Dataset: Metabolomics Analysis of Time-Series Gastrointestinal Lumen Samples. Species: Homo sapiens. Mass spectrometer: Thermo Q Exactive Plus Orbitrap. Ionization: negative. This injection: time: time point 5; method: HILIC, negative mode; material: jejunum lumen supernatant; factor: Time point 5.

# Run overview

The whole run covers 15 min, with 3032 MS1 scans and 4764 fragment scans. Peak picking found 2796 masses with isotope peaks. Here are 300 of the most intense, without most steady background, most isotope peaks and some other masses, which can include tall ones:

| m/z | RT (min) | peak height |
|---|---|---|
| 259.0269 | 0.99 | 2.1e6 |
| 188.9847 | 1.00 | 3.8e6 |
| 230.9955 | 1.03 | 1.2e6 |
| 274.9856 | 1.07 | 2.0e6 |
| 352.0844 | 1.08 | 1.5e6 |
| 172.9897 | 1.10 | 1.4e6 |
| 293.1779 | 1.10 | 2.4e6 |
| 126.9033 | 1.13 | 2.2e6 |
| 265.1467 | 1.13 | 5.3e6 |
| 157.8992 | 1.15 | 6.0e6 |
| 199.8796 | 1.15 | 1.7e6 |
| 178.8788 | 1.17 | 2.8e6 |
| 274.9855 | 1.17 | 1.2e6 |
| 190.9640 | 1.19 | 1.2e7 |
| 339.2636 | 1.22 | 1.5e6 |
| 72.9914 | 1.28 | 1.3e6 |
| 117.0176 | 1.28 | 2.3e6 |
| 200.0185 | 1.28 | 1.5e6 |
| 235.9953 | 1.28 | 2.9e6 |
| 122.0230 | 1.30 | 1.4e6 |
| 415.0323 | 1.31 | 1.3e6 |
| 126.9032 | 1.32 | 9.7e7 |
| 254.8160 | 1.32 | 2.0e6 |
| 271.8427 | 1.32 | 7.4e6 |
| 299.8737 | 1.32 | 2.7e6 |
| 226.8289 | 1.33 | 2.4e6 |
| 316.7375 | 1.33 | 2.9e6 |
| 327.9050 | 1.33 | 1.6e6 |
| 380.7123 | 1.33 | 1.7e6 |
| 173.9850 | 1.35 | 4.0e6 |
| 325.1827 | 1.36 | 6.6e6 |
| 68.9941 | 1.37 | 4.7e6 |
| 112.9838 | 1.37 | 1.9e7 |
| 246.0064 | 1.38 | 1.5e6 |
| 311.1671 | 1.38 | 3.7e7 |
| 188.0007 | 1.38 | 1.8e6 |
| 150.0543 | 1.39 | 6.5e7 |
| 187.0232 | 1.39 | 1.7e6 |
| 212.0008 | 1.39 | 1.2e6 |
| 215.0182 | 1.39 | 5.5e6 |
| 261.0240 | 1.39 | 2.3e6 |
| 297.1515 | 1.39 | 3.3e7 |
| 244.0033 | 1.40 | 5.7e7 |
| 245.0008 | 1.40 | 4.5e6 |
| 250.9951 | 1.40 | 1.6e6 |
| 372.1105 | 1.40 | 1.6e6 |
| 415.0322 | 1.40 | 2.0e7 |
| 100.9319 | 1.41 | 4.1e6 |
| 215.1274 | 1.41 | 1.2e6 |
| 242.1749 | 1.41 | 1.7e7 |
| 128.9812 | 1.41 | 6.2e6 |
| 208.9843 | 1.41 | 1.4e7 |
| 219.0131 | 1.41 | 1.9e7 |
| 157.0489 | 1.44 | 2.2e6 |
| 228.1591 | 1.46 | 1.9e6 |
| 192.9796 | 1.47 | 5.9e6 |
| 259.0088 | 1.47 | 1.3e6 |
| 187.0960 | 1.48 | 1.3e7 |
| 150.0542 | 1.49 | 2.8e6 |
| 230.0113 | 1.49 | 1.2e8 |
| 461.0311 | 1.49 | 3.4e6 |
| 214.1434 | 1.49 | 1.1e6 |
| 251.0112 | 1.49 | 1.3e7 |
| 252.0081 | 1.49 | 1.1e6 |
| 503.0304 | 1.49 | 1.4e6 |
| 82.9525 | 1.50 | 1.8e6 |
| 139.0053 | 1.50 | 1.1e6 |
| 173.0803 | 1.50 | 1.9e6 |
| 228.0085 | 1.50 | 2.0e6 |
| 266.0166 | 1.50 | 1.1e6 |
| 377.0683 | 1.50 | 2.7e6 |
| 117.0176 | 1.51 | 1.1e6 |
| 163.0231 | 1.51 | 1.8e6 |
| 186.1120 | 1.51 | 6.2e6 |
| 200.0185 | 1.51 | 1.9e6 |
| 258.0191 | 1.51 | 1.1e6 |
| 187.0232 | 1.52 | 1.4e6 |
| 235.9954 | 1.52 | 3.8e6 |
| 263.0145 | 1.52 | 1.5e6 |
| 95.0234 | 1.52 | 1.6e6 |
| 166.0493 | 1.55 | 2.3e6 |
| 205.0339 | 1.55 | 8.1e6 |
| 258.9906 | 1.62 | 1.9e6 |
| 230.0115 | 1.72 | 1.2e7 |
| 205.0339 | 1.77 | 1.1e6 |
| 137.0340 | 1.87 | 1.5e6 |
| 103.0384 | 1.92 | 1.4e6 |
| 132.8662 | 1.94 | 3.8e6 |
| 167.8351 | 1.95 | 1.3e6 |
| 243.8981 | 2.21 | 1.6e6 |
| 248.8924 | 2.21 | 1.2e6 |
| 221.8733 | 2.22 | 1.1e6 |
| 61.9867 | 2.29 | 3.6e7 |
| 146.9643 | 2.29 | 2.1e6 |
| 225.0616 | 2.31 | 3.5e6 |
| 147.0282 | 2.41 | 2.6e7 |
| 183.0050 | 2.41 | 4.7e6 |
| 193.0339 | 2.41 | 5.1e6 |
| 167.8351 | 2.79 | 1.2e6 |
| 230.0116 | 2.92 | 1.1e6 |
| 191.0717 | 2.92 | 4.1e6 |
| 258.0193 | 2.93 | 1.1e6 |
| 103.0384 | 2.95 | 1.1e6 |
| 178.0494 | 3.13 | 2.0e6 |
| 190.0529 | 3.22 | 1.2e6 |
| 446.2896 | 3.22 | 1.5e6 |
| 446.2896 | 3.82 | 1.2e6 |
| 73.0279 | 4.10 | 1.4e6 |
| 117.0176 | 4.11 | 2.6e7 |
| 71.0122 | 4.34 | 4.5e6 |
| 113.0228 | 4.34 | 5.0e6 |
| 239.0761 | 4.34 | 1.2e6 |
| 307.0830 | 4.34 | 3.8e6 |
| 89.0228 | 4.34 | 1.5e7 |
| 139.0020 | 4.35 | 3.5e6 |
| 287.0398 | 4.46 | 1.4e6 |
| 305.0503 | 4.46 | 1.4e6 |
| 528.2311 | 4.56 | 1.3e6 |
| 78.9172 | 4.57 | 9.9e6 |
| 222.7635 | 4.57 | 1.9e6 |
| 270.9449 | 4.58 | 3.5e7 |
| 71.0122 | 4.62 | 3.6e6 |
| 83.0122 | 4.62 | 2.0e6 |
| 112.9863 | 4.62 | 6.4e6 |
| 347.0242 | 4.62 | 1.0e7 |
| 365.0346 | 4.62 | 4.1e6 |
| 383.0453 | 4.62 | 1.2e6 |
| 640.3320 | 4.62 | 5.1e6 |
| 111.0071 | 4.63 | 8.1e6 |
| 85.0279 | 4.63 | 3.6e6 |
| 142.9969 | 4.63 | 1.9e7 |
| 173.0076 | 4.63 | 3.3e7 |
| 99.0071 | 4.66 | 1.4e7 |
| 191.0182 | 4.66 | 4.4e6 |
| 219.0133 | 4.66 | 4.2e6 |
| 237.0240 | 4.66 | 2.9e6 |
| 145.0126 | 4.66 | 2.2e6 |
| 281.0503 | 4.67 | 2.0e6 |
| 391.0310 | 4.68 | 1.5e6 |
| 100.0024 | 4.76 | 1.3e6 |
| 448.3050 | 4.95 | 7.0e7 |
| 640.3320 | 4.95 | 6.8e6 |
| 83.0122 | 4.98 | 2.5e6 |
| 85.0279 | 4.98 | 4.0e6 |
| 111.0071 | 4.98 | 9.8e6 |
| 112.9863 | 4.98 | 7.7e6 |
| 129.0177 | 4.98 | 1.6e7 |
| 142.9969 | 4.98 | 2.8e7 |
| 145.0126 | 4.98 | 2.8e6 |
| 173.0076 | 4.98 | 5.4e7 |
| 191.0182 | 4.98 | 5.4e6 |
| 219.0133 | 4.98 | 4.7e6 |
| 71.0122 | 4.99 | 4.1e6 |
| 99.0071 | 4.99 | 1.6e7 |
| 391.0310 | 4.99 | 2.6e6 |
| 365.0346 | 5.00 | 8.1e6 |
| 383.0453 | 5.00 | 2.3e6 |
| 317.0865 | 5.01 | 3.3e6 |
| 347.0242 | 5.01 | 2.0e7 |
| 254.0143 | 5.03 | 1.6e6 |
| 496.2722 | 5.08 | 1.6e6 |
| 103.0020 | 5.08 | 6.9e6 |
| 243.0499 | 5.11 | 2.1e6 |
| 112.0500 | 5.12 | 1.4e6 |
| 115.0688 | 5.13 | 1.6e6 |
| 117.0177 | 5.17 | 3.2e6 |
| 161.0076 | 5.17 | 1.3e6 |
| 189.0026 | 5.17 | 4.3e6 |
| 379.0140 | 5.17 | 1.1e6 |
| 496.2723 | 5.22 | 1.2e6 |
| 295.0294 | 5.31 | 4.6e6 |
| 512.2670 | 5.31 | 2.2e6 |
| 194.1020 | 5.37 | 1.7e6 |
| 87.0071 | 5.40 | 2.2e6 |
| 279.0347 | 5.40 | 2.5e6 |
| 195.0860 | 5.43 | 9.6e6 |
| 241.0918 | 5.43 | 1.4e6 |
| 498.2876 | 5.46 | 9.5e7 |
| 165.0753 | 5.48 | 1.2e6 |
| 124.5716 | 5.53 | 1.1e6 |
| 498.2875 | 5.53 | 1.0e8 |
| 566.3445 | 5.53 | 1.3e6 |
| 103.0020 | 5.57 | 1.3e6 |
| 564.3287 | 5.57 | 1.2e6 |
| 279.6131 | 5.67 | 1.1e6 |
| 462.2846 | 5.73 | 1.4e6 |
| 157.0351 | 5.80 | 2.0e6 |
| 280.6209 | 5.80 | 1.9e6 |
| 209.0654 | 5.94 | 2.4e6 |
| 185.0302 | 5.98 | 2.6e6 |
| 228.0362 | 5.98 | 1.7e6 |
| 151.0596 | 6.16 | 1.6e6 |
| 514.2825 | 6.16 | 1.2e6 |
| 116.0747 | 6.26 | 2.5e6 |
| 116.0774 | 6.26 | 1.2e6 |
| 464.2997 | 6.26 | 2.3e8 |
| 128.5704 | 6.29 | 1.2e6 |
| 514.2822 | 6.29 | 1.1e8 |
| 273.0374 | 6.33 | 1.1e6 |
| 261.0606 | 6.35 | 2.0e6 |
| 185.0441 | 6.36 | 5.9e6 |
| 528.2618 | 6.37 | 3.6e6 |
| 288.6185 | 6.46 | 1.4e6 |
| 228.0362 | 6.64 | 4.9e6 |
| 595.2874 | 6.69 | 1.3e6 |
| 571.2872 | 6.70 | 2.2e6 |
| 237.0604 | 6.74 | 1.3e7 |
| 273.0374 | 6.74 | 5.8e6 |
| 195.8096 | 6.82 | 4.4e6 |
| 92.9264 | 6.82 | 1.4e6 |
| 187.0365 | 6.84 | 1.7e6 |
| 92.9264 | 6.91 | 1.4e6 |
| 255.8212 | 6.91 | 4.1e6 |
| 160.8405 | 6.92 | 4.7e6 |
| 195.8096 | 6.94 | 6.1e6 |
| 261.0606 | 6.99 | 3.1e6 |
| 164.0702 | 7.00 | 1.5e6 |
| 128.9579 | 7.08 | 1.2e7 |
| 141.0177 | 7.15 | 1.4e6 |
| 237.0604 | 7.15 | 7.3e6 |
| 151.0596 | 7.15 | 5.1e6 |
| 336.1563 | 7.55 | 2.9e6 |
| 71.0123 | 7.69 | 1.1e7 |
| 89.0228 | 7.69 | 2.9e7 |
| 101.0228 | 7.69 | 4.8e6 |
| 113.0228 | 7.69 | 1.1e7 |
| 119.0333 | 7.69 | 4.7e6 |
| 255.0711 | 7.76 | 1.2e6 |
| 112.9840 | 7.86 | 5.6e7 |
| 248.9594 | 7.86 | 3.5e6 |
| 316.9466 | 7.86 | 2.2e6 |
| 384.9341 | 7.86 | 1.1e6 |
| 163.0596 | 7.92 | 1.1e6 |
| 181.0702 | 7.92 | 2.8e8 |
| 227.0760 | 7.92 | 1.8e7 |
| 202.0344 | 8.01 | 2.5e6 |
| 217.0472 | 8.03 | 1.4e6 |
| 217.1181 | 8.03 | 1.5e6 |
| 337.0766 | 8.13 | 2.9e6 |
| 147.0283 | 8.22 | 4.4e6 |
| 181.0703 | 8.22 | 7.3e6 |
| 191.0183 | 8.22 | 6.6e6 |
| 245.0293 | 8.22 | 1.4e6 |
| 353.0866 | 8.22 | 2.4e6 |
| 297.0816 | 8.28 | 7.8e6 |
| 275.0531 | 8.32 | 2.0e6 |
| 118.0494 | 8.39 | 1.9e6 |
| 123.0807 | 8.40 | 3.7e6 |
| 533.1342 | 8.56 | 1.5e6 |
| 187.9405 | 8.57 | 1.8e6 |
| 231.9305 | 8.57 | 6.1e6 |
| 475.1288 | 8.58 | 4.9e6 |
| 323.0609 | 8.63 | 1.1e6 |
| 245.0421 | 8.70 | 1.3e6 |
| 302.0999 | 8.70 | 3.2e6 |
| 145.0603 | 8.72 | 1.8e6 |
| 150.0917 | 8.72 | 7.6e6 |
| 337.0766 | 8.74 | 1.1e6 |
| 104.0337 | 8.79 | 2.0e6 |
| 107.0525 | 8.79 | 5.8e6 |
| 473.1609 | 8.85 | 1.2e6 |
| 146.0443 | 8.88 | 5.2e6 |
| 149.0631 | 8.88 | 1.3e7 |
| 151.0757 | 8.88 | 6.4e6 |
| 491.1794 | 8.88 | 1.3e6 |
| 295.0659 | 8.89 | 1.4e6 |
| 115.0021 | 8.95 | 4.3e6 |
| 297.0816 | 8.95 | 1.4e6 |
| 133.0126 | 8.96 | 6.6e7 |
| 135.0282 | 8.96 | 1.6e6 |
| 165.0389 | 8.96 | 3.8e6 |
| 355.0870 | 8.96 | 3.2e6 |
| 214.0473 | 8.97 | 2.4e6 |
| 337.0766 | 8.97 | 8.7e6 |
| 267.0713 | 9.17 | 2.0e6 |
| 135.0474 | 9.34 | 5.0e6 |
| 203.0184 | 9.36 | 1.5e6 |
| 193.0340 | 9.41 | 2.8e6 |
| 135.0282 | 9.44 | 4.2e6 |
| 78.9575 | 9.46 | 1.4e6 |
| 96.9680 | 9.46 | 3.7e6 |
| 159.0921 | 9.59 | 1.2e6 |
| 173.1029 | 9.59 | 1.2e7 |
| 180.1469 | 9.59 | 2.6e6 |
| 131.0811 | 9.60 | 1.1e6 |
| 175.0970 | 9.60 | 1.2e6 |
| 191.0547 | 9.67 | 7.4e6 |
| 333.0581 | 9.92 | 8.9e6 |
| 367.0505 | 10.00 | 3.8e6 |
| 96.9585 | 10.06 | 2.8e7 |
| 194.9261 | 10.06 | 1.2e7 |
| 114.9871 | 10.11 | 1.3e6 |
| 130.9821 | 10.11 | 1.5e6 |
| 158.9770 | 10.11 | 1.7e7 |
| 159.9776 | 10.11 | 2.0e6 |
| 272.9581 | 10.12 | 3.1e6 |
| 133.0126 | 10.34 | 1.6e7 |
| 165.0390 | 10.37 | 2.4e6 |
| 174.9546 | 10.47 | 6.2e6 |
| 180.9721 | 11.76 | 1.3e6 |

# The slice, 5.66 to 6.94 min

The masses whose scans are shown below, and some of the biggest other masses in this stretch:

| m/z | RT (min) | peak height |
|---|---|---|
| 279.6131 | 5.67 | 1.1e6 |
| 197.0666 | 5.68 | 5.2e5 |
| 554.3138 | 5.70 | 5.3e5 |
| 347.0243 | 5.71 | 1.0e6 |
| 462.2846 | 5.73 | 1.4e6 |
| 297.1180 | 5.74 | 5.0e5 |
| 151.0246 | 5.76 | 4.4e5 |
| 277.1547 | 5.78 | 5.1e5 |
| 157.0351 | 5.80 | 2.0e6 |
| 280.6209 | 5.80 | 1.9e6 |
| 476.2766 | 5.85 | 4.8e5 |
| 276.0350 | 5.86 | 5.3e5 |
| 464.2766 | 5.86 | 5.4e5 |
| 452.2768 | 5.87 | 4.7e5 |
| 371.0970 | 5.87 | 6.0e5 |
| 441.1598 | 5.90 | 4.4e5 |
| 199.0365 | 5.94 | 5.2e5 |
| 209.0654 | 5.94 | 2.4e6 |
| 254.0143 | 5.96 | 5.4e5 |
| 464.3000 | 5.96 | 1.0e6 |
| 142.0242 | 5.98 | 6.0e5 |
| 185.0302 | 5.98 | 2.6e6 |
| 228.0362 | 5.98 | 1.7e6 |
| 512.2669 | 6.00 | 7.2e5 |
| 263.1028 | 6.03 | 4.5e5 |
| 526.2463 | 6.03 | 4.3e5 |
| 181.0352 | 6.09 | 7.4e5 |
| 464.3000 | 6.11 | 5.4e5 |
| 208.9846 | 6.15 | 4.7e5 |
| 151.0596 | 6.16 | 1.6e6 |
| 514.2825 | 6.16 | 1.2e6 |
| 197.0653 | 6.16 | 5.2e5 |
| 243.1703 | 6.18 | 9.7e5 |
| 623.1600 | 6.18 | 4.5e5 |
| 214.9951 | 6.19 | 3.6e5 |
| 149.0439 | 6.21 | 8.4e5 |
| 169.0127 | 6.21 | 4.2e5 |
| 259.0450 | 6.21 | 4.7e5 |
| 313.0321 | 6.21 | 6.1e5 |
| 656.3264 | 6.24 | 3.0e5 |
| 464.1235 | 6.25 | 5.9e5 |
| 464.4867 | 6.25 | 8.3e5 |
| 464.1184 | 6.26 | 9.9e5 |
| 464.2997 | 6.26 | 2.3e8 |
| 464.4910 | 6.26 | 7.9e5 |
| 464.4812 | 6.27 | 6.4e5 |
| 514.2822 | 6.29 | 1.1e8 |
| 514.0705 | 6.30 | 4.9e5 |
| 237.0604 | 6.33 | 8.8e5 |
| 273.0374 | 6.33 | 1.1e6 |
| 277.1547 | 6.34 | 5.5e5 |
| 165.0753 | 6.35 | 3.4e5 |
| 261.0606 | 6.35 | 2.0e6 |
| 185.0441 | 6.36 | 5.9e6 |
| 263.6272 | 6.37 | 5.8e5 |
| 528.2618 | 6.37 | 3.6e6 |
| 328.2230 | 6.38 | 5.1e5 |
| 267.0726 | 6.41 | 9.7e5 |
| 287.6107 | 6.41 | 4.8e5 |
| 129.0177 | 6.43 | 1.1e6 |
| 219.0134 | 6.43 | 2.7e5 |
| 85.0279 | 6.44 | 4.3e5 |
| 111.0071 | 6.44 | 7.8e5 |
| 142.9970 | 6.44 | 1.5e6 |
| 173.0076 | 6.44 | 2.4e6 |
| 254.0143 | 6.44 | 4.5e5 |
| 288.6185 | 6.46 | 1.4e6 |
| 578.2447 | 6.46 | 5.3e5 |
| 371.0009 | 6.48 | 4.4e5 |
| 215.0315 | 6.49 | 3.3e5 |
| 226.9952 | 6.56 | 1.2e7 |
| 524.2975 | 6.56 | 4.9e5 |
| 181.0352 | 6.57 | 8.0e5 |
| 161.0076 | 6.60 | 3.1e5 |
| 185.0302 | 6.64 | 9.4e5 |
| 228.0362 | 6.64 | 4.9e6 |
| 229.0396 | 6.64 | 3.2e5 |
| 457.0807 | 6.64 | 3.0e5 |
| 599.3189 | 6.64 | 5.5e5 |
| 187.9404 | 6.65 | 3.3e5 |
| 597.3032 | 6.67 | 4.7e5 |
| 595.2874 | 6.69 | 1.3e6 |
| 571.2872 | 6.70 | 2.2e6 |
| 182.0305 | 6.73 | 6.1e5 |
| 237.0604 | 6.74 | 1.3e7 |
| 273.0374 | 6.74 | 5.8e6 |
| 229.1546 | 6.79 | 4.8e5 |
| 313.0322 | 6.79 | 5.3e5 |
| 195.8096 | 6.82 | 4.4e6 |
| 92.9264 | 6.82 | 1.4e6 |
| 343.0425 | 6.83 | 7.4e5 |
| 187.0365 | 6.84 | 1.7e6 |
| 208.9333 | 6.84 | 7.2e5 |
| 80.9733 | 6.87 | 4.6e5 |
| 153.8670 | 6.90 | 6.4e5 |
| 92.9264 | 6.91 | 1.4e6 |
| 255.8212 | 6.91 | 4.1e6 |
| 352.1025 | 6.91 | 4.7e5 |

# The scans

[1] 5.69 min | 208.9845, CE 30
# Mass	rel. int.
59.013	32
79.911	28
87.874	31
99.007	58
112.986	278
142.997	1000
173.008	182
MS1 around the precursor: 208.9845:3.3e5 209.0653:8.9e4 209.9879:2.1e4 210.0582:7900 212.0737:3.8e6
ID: Neutral losses: HCl to 173.008. Fragment formulas: 142.997 C5H3O5-, 112.986 C4HO4-. [M+Cl]- of C6H6O6, probably Dehydroascorbic acid, O=C1OC(C(O)CO)C(=O)C1=O. Estimated probability 0.80.
Candidates for C6H6O6 [M+Cl]-, with the chance of each: Dehydroascorbic acid, O=C1OC(C(O)CO)C(=O)C1=O (0.80) | not listed (0.20)

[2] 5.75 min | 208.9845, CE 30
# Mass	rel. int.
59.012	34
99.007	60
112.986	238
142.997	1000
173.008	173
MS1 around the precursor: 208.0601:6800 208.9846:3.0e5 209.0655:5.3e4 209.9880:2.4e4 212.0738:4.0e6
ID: Neutral losses: HCl to 173.008. Assigned product ions: 173.008 C6H5O6-, 142.997 C5H3O5-, 112.986 C4HO4-. [M+Cl]- of C6H6O6, probably Dehydroascorbic acid, O=C1OC(C(O)CO)C(=O)C1=O. Estimated probability 0.80.
Candidates for C6H6O6 [M+Cl]-, with the chance of each: Dehydroascorbic acid, O=C1OC(C(O)CO)C(=O)C1=O (0.80) | not listed (0.20)

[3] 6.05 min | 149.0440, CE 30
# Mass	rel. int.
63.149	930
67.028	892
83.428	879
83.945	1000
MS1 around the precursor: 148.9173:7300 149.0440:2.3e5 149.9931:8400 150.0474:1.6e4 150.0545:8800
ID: Best ion formula, uncertain: C5H9O5-. This ion alone may not settle the call. Some main peaks are unassigned, so the spectrum may be mixed.

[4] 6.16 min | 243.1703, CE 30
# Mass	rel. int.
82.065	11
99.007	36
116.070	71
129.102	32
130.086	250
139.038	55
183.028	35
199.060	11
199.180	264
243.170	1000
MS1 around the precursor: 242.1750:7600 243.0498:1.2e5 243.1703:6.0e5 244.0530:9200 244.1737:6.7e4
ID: Neutral losses: CO2 to 199.180. Assigned product ions: 199.180 C11H23N2O-, 130.086 C6H12NO2-, 129.102 C6H13N2O-, 116.070 C5H10NO2-, 99.007 C4H3O3-, 82.065 C5H8N-. Likely formula C12H24N2O3 ([M-H]-, ion C12H23N2O3-). Estimated probability 0.96.

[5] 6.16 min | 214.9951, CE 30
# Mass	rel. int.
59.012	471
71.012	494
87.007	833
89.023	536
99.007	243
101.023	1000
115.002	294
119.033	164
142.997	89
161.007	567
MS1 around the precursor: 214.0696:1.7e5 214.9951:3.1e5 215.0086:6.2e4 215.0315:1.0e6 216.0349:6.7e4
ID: Small ions: 115.002 C4H3O4-, 89.023 C3H5O3-, 87.007 C3H3O3-, 71.012 C3H3O2-, 59.012 C2H3O2-. Ranked ion formulas (unconfirmed): C5H8ClO7-, score 0.23. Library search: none. The spectrum may be mixed.

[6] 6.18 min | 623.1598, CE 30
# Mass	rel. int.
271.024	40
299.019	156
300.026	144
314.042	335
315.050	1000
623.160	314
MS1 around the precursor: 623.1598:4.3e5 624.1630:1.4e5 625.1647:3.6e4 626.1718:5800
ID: [M-H]-, C28H32O16, COc1cc(-c2oc3cc(O)cc(O)c3c(=O)c2OC2OC(COC3OC(C)C(O)C(O)C3O)C(O)C(O)C2O)ccc1O, isorhamnetin-3-O-rutinoside [level 2] Alternative with the same formula: COc1cc(-c2oc3cc(O)cc(O)c3c(=O)c2OCC2OC(OC3OC(C)C(O)C(O)C3O)C(O)C(O)C2O)ccc1O.

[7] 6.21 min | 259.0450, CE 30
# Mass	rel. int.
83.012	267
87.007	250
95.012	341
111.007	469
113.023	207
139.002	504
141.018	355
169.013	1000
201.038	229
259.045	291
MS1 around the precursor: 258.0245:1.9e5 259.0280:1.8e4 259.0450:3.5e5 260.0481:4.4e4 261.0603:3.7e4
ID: Neutral losses: C6H8O6 to 83.012. Peaks explained: 169.013 C7H5O5-, 141.018 C6H5O4-, 111.007 C5H3O3-, 95.012 C5H3O2-, 87.007 C3H3O3-, 83.012 C4H3O2-. Likely formula C10H12O8 ([M-H]-, ion C10H11O8-). Estimated probability 0.82.

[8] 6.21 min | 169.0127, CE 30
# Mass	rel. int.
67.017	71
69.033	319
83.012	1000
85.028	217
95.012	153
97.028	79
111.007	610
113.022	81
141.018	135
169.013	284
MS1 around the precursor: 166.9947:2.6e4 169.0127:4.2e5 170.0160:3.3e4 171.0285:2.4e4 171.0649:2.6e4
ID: Fragment formulas: 111.007 C5H3O3-, 85.028 C4H5O2-, 83.012 C4H3O2-, 69.033 C4H5O-. The ion is C7H5O5-. Estimated probability 0.99.

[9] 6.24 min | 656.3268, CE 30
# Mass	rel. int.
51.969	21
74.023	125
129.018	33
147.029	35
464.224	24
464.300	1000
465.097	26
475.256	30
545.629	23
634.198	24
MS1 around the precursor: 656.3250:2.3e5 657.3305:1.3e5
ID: Small ions: 74.023 C2H4NO2-. Ranked ion formulas (unconfirmed): C32H50NO13-, score 0.28. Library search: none.

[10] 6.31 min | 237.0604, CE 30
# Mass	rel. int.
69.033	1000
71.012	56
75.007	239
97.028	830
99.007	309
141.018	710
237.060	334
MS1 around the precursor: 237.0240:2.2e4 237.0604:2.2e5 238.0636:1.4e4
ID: Assigned product ions: 141.018 C6H5O4-, 99.007 C4H3O3-, 97.028 C5H5O2-, 69.033 C4H5O-. Likely formula C8H14O8 ([M-H]-, ion C8H13O8-). Estimated probability 0.95.
Candidates for C8H14O8 [M-H]-, with the chance of each: O=C1OC(C(O)C(O)C(O)CO)C(O)C1O (0.08) | O=C(O)C(=O)CC(O)C(O)C(O)C(O)CO (0.05) | 1,2,3,6,7,8-hexahydroxyoctane-4,5-dione, O=C(C(=O)C(O)C(O)CO)C(O)C(O)CO (0.05) | O=C(O)CC(C(=O)O)C(O)C(O)C(O)CO (in silico) (0.04) | not listed (0.78)

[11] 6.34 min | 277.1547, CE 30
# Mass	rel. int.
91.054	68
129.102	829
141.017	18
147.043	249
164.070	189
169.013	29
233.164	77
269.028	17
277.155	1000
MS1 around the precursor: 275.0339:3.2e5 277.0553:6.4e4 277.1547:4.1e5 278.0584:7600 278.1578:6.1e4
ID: Assigned ions: 147.043 C9H7O2-, 129.102 C6H13N2O-. The ion is C15H21N2O3-. Estimated probability 1.00.

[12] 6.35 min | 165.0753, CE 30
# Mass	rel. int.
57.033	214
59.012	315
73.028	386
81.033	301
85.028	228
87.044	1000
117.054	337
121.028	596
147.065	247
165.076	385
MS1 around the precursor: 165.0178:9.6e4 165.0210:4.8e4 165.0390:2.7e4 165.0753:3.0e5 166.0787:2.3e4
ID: Assigned ions: 87.044 C4H7O2-, 73.028 C3H5O2-. Likely formula C6H14O5 ([M-H]-, ion C6H13O5-). Estimated probability 0.95.
Candidates for C6H14O5 [M-H]-, with the chance of each: 2,3-bis(hydroxymethyl)butane-1,2,4-triol, OCC(CO)C(O)(CO)CO (0.07) | 2-(hydroxymethyl)pentane-1,2,4,5-tetrol, OCC(O)CC(O)(CO)CO (0.03) | not listed (0.90)

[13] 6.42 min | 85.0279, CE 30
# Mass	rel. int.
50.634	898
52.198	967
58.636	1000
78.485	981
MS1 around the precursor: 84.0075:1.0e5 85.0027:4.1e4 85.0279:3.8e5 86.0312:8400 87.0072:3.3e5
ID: Best ion formula, uncertain: C4H5O2-. Possibly formed in the source. Some main peaks are unassigned, so the spectrum may be mixed.

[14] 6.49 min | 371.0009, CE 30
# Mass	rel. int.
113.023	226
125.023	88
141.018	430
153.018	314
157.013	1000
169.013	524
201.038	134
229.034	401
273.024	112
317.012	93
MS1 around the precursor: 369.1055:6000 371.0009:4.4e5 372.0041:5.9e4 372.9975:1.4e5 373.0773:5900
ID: Neutral losses: H3PO4 to 273.024. Ranked ion formulas (unconfirmed): C11H12ClO12-, score 0.18. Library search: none.

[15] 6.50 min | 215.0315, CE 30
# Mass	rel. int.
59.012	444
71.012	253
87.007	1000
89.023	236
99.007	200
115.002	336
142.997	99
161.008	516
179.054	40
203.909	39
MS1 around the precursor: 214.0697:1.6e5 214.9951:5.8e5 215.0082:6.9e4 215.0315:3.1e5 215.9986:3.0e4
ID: Small ions: 115.002 C4H3O4-, 89.023 C3H5O3-, 87.007 C3H3O3-, 71.012 C3H3O2-, 59.012 C2H3O2-. Ranked ion formulas (unconfirmed): C5H12O7P-, score 0.59. The first would be C5H13O7P as [M-H]-. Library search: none. The spectrum may be mixed.

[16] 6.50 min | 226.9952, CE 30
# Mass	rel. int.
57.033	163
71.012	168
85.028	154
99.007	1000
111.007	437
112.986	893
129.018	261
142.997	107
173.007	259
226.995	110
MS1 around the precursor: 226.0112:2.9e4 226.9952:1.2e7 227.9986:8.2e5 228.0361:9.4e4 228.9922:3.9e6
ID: Assigned ions: 112.986 C4HO4-, 111.007 C5H3O3-, 99.007 C4H3O3-. Likely formula C6H9ClO7 ([M-H]-, ion C6H8ClO7-). Estimated probability 0.81.
Candidates, with the chance of each: O=C1OC(C(O)CO)C2(O)OC12O as [M+Cl]- (0.08) | 5-[(1S)-1,2-dihydroxyethyl]-4-hydroperoxyoxolane-2,3-dione, O=C1OC(C(O)CO)C(OO)C1=O as [M+Cl]- (0.07) | 5-[(1S)-1,2-dihydroxyethyl]-3,3-dihydroxyoxolane-2,4-dione, O=C1OC(C(O)CO)C(=O)C1(O)O as [M+Cl]- (0.06) | O=C(O)C(O)C(O)C(Cl)C(O)C(=O)O as [M-H]- (in silico) (0.04) | not listed (0.75)

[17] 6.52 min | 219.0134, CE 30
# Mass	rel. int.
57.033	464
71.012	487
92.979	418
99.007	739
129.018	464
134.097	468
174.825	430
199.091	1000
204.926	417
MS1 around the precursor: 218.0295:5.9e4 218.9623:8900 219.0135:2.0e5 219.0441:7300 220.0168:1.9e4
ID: Peaks explained: 99.007 C4H3O3-, 71.012 C3H3O2-. Best ion formula, uncertain: C7H7O8-. Some main peaks are unassigned, so the spectrum may be mixed.

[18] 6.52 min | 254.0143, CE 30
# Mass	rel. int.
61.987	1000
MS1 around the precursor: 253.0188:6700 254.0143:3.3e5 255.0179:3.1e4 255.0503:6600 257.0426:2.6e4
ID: Reads as inorganic or metal-containing ion. Estimated probability 0.65.

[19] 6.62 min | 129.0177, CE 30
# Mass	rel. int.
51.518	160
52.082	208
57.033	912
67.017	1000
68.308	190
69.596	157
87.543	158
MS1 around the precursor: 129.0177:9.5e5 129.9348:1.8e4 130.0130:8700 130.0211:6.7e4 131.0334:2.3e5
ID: Assigned ions: 67.017 C4H3O-, 57.033 C3H5O-. Best ion formula, uncertain: C5H5O4-. Estimated probability 0.52.

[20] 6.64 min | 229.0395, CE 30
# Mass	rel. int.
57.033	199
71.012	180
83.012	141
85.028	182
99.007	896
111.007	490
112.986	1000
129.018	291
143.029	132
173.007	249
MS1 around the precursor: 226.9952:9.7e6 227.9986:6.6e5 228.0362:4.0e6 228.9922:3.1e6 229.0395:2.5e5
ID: Best ion formula, uncertain: C6H6N5O5-. The selected precursor is its M+1 isotope peak. Estimated probability 0.70. The spectrum may be mixed.

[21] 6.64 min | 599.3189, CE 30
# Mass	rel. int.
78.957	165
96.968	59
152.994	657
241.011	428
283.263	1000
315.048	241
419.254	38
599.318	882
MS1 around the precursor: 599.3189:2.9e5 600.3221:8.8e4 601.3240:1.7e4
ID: Assigned product ions: 283.263 C18H35O2-, 152.994 C3H6O5P-, 78.957 O3P-. [M-H]- of LPI 18:0, C27H53O12P (rule-based lipid annotation).

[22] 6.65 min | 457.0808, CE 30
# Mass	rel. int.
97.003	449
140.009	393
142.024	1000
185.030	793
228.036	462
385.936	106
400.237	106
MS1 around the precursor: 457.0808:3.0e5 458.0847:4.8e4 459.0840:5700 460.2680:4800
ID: Assigned ions: 142.024 C4H4N3O3-, 140.009 C4H2N3O3-, 97.003 C3HN2O2-. Best ion formula, uncertain: C12H13N10O10-. Estimated probability 0.50.

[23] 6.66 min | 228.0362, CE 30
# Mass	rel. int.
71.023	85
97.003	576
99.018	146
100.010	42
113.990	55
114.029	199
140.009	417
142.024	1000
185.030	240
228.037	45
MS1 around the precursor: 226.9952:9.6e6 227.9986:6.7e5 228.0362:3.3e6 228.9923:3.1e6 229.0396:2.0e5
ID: Neutral losses: HNCO to 185.030. Best ion formula, uncertain: C6H6N5O5-. Estimated probability 0.71.

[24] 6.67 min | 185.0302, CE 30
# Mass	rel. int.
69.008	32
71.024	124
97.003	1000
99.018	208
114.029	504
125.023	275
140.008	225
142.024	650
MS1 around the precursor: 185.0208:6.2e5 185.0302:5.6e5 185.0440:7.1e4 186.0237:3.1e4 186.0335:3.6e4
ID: Elutes with scan 23, whose fragments include this mass, so it may be a piece formed before the scan. From this scan alone: Neutral losses: HNCO to 142.024. Assigned product ions: 142.024 C4H4N3O3-, 140.008 C4H2N3O3-, 114.029 C3H4N3O2-, 97.003 C3HN2O2-. Best ion formula, uncertain: C5H5N4O4-. Estimated probability 0.80. The spectrum may be mixed.

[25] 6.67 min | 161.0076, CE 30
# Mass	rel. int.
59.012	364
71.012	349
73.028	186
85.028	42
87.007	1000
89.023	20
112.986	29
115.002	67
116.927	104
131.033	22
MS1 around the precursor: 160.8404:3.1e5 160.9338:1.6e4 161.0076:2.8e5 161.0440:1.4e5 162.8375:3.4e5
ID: Peaks explained: 115.002 C4H3O4-, 87.007 C3H3O3-, 73.028 C3H5O2-, 71.012 C3H3O2-, 59.012 C2H3O2-. The ion is C5H5O6-. Estimated probability 1.00.

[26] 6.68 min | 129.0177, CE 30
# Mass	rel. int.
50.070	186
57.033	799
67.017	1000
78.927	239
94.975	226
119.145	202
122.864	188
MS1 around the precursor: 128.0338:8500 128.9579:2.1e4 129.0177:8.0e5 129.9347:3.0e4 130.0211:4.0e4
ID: Assigned ions: 67.017 C4H3O-, 57.033 C3H5O-. Best ion formula, uncertain: C5H5O4-. Estimated probability 0.72.

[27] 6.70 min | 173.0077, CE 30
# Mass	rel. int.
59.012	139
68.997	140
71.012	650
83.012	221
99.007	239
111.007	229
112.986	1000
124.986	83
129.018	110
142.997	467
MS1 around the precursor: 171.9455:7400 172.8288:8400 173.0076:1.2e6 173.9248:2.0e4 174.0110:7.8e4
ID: Assigned ions: 142.997 C5H3O5-, 112.986 C4HO4-, 99.007 C4H3O3-, 71.012 C3H3O2-. Neutral formula C6H6O6 ([M-H]-); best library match Dehydroascorbic acid, SMILES OC(CO)C1OC(=O)C(=O)C1=O.

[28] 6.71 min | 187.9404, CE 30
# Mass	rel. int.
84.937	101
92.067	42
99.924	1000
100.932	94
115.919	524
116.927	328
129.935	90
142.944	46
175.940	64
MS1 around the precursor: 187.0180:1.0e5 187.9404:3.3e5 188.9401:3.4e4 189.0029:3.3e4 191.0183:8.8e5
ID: Reads as inorganic or metal-containing ion. Estimated probability 0.80.

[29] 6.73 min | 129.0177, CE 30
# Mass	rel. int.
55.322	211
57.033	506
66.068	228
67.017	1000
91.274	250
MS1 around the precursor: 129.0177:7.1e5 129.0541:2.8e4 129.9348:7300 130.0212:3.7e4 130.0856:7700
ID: The ion is C5H5O4-. This scan alone may not settle the call. Estimated probability 0.98.

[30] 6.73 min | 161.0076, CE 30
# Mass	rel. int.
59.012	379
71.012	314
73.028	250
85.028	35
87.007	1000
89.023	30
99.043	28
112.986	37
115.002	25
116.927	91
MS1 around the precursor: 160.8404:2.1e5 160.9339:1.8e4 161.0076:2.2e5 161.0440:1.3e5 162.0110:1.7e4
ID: Fragment formulas: 87.007 C3H3O3-, 73.028 C3H5O2-, 71.012 C3H3O2-, 59.012 C2H3O2-. The ion is C5H5O6-. Estimated probability 1.00.

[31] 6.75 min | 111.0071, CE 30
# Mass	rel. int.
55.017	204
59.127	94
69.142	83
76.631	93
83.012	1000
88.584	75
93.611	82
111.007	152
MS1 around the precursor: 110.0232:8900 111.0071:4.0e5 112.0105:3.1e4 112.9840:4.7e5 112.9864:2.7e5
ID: Neutral losses: CO to 83.012. Likely formula C5H4O3 ([M-H]-, ion C5H3O3-). This scan alone may not settle the call. Estimated probability 0.71.
Candidates for C5H4O3 [M-H]-, with the chance of each: 3-hydroxy-2H-pyran-2-one, O=c1occcc1O (0.24) | 3-Hydroxy-4H-pyran-4-one, O=c1ccocc1O (0.03) | not listed (0.73)

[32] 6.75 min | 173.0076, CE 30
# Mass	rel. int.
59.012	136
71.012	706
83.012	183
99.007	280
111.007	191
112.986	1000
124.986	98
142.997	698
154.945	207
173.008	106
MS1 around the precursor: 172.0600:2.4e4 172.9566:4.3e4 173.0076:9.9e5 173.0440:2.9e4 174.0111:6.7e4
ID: The precursor loses CH2O (formaldehyde) to 142.997. C6H6O6, seen as [M-H]-. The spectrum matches Dehydroascorbic acid, O=C1OC(C(O)CO)C(=O)C1=O (MSI level 2).

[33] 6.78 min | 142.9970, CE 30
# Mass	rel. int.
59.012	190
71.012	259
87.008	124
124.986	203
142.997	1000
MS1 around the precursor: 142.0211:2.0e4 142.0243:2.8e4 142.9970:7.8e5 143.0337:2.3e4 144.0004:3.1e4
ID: Peaks explained: 71.012 C3H3O2-, 59.012 C2H3O2-. The ion is C5H3O5-. Estimated probability 0.96.

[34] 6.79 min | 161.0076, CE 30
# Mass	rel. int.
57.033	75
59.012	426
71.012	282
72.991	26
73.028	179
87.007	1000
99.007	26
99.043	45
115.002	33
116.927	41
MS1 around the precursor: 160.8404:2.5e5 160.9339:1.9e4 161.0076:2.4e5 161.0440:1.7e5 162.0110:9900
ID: Peaks explained: 87.007 C3H3O3-, 71.012 C3H3O2-, 59.012 C2H3O2-. The ion is C5H5O6-. Estimated probability 1.00.

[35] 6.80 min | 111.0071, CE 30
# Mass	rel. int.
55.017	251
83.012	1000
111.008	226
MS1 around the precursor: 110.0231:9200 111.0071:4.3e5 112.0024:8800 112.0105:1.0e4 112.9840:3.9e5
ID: Neutral losses: CO to 83.012. Likely formula C5H4O3 ([M-H]-, ion C5H3O3-). This scan alone may not settle the call. Estimated probability 0.71.
Candidates for C5H4O3 [M-H]-, with the chance of each: 3-hydroxy-2H-pyran-2-one, O=c1occcc1O (0.23) | 3-Hydroxy-4H-pyran-4-one, O=c1ccocc1O (0.03) | not listed (0.74)

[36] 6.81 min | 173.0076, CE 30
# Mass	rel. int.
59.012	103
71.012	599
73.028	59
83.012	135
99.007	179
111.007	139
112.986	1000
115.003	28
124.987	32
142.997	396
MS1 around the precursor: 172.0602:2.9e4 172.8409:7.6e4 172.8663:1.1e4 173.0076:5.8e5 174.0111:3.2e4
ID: Assigned ions: 112.986 C4HO4-, 71.012 C3H3O2-. Level 2: Dehydroascorbic acid | C6H6O6 | [M-H]- | O=C1OC(C(O)CO)C(=O)C1=O

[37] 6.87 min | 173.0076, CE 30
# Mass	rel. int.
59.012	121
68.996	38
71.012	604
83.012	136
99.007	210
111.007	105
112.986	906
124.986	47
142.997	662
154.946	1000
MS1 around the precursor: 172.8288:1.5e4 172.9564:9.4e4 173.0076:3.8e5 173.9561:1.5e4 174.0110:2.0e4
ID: Losses: CH2O (formaldehyde) to 142.997. Neutral formula C6H6O6 ([M-H]-); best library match Dehydroascorbic acid, SMILES O=C1OC(C(O)CO)C(=O)C1=O.

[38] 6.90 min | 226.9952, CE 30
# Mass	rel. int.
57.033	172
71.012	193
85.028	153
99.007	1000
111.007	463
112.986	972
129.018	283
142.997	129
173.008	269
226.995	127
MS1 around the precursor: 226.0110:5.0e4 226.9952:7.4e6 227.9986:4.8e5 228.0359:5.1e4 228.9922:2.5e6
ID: Assigned ions: 173.008 C6H5O6-, 129.018 C5H5O4-, 112.986 C4HO4-, 111.007 C5H3O3-, 99.007 C4H3O3-, 71.012 C3H3O2-. Likely formula C6H9ClO7 ([M-H]-, ion C6H8ClO7-). Estimated probability 0.81.
Candidates, with the chance of each: O=C1OC(C(O)CO)C2(O)OC12O as [M+Cl]- (0.08) | 5-[(1S)-1,2-dihydroxyethyl]-4-hydroperoxyoxolane-2,3-dione, O=C1OC(C(O)CO)C(OO)C1=O as [M+Cl]- (0.07) | 5-[(1S)-1,2-dihydroxyethyl]-3,3-dihydroxyoxolane-2,4-dione, O=C1OC(C(O)CO)C(=O)C1(O)O as [M+Cl]- (0.06) | O=C(O)C(O)C(O)C(Cl)C(O)C(=O)O as [M-H]- (in silico) (0.04) | not listed (0.75)

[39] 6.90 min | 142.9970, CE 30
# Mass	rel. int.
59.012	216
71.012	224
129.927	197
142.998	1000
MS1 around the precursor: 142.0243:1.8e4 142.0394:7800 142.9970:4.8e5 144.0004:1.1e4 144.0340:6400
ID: The ion is C5H3O5-. This scan alone may not settle the call. Estimated probability 0.94.

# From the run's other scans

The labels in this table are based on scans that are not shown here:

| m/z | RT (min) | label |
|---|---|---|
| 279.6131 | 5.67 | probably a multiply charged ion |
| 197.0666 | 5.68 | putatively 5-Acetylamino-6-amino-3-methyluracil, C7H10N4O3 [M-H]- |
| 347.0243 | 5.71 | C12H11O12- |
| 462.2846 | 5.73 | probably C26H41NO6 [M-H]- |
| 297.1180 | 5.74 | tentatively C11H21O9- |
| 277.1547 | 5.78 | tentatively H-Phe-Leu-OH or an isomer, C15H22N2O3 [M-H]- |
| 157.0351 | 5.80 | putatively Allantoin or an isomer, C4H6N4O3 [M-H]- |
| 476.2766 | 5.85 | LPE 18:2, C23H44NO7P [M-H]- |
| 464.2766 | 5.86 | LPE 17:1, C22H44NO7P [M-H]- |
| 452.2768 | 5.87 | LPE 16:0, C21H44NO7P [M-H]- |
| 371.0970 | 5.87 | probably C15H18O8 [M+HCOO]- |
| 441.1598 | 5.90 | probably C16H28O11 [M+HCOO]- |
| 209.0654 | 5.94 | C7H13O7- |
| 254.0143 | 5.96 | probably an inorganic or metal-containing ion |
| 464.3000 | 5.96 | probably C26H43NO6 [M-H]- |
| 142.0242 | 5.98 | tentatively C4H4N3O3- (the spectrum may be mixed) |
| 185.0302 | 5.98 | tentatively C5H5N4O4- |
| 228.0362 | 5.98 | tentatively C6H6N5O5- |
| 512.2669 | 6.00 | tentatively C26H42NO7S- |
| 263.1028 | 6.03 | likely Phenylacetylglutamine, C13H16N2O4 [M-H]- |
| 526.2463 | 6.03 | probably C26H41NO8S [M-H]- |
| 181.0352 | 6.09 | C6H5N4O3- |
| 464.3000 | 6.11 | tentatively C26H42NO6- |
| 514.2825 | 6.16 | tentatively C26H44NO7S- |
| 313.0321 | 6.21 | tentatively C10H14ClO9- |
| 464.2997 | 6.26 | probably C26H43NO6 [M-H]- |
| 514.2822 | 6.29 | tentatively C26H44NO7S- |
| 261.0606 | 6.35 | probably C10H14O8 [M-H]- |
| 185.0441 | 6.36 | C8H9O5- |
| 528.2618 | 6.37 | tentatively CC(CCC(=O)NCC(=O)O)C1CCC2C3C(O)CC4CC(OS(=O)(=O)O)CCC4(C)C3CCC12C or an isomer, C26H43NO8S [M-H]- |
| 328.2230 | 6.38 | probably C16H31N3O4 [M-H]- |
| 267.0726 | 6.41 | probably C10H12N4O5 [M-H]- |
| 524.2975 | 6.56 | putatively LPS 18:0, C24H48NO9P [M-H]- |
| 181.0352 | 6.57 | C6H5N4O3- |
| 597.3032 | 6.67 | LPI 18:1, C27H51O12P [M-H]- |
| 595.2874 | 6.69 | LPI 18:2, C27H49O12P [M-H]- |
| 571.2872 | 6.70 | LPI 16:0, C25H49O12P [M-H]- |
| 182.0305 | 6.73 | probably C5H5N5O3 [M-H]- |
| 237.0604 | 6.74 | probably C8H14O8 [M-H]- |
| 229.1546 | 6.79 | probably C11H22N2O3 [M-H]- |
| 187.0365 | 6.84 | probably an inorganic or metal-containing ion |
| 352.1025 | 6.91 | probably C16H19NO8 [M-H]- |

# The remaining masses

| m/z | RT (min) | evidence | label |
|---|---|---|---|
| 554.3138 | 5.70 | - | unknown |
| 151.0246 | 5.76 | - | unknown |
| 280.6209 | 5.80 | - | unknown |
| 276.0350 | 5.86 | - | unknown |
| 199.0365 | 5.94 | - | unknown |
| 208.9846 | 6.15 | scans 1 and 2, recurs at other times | likely Dehydroascorbic acid, C6H6O6 [M+Cl]- (perhaps background, or a peak's tail) |
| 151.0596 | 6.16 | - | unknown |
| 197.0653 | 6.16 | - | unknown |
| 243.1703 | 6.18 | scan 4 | probably C12H24N2O3 [M-H]- |
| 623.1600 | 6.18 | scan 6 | putatively isorhamnetin-3-O-rutinoside or an isomer, C28H32O16 [M-H]- |
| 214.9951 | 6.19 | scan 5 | unknown |
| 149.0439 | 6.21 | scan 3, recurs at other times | tentatively C5H9O5- (the spectrum may be mixed) (perhaps background, or a peak's tail) |
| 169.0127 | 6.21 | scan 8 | C7H5O5- |
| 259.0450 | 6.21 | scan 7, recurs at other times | probably C10H12O8 [M-H]- (perhaps background, or a peak's tail) |
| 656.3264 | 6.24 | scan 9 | unknown |
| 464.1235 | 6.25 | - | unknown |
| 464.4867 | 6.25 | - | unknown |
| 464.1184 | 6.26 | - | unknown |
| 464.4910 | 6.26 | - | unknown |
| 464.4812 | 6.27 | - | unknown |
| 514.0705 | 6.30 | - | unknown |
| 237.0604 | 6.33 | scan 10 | probably C8H14O8 [M-H]- |
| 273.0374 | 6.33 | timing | probably [M+Cl]- of the molecule that gives 237.0604 (C8H14O8) |
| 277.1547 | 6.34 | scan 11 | C15H21N2O3- |
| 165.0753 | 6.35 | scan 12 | probably C6H14O5 [M-H]- |
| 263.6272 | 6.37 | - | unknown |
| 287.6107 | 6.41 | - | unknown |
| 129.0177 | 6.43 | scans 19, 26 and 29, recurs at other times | tentatively C5H5O4- (perhaps background, or a peak's tail) |
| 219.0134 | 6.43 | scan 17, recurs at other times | tentatively C7H7O8- (the spectrum may be mixed) (perhaps background, or a peak's tail) |
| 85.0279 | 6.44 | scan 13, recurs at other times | tentatively C4H5O2- (the spectrum may be mixed) (perhaps background, or a peak's tail) |
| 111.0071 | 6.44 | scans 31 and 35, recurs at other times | probably C5H4O3 [M-H]- (perhaps background, or a peak's tail) |
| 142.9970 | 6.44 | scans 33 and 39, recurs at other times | C5H3O5- (perhaps background, or a peak's tail) |
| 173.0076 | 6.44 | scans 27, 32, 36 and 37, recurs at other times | putatively Dehydroascorbic acid, C6H6O6 [M-H]- (perhaps background, or a peak's tail) |
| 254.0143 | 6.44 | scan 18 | probably an inorganic or metal-containing ion |
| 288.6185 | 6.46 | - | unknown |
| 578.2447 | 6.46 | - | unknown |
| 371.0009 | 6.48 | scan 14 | unknown |
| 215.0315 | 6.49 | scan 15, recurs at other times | unknown (perhaps background, or a peak's tail) |
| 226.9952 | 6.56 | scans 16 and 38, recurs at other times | probably C6H9ClO7 [M-H]- (perhaps background, or a peak's tail) |
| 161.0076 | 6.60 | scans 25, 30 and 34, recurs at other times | C5H5O6- (perhaps background, or a peak's tail) |
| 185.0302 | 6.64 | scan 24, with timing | C5H5N4O4-, probably an in-source fragment of the molecule that gives 228.0362 (tentatively C6H6N5O5-) |
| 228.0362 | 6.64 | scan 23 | tentatively C6H6N5O5- |
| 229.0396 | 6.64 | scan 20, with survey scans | probably an isotope peak of 228.0362 |
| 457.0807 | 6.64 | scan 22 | tentatively C12H13N10O10- |
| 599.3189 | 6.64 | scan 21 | LPI 18:0, C27H53O12P [M-H]- |
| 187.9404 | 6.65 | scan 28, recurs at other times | probably an inorganic or metal-containing ion (perhaps background, or a peak's tail) |
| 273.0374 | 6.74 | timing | probably [M+Cl]- of the molecule that gives 237.0604 (C8H14O8) |
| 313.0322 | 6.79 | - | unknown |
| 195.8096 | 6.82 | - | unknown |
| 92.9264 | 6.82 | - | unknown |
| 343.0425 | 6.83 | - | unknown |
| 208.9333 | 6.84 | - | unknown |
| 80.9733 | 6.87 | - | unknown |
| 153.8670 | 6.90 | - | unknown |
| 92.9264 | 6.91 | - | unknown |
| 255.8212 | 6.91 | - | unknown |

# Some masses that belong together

- At 6.33 min, 2 masses probably come from one molecule, C8H14O8: 237.0604 [M-H]- and 273.0374 [M+Cl]-.
- At 6.74 min, 2 masses probably come from one molecule, C8H14O8: 237.0604 [M-H]- and 273.0374 [M+Cl]-.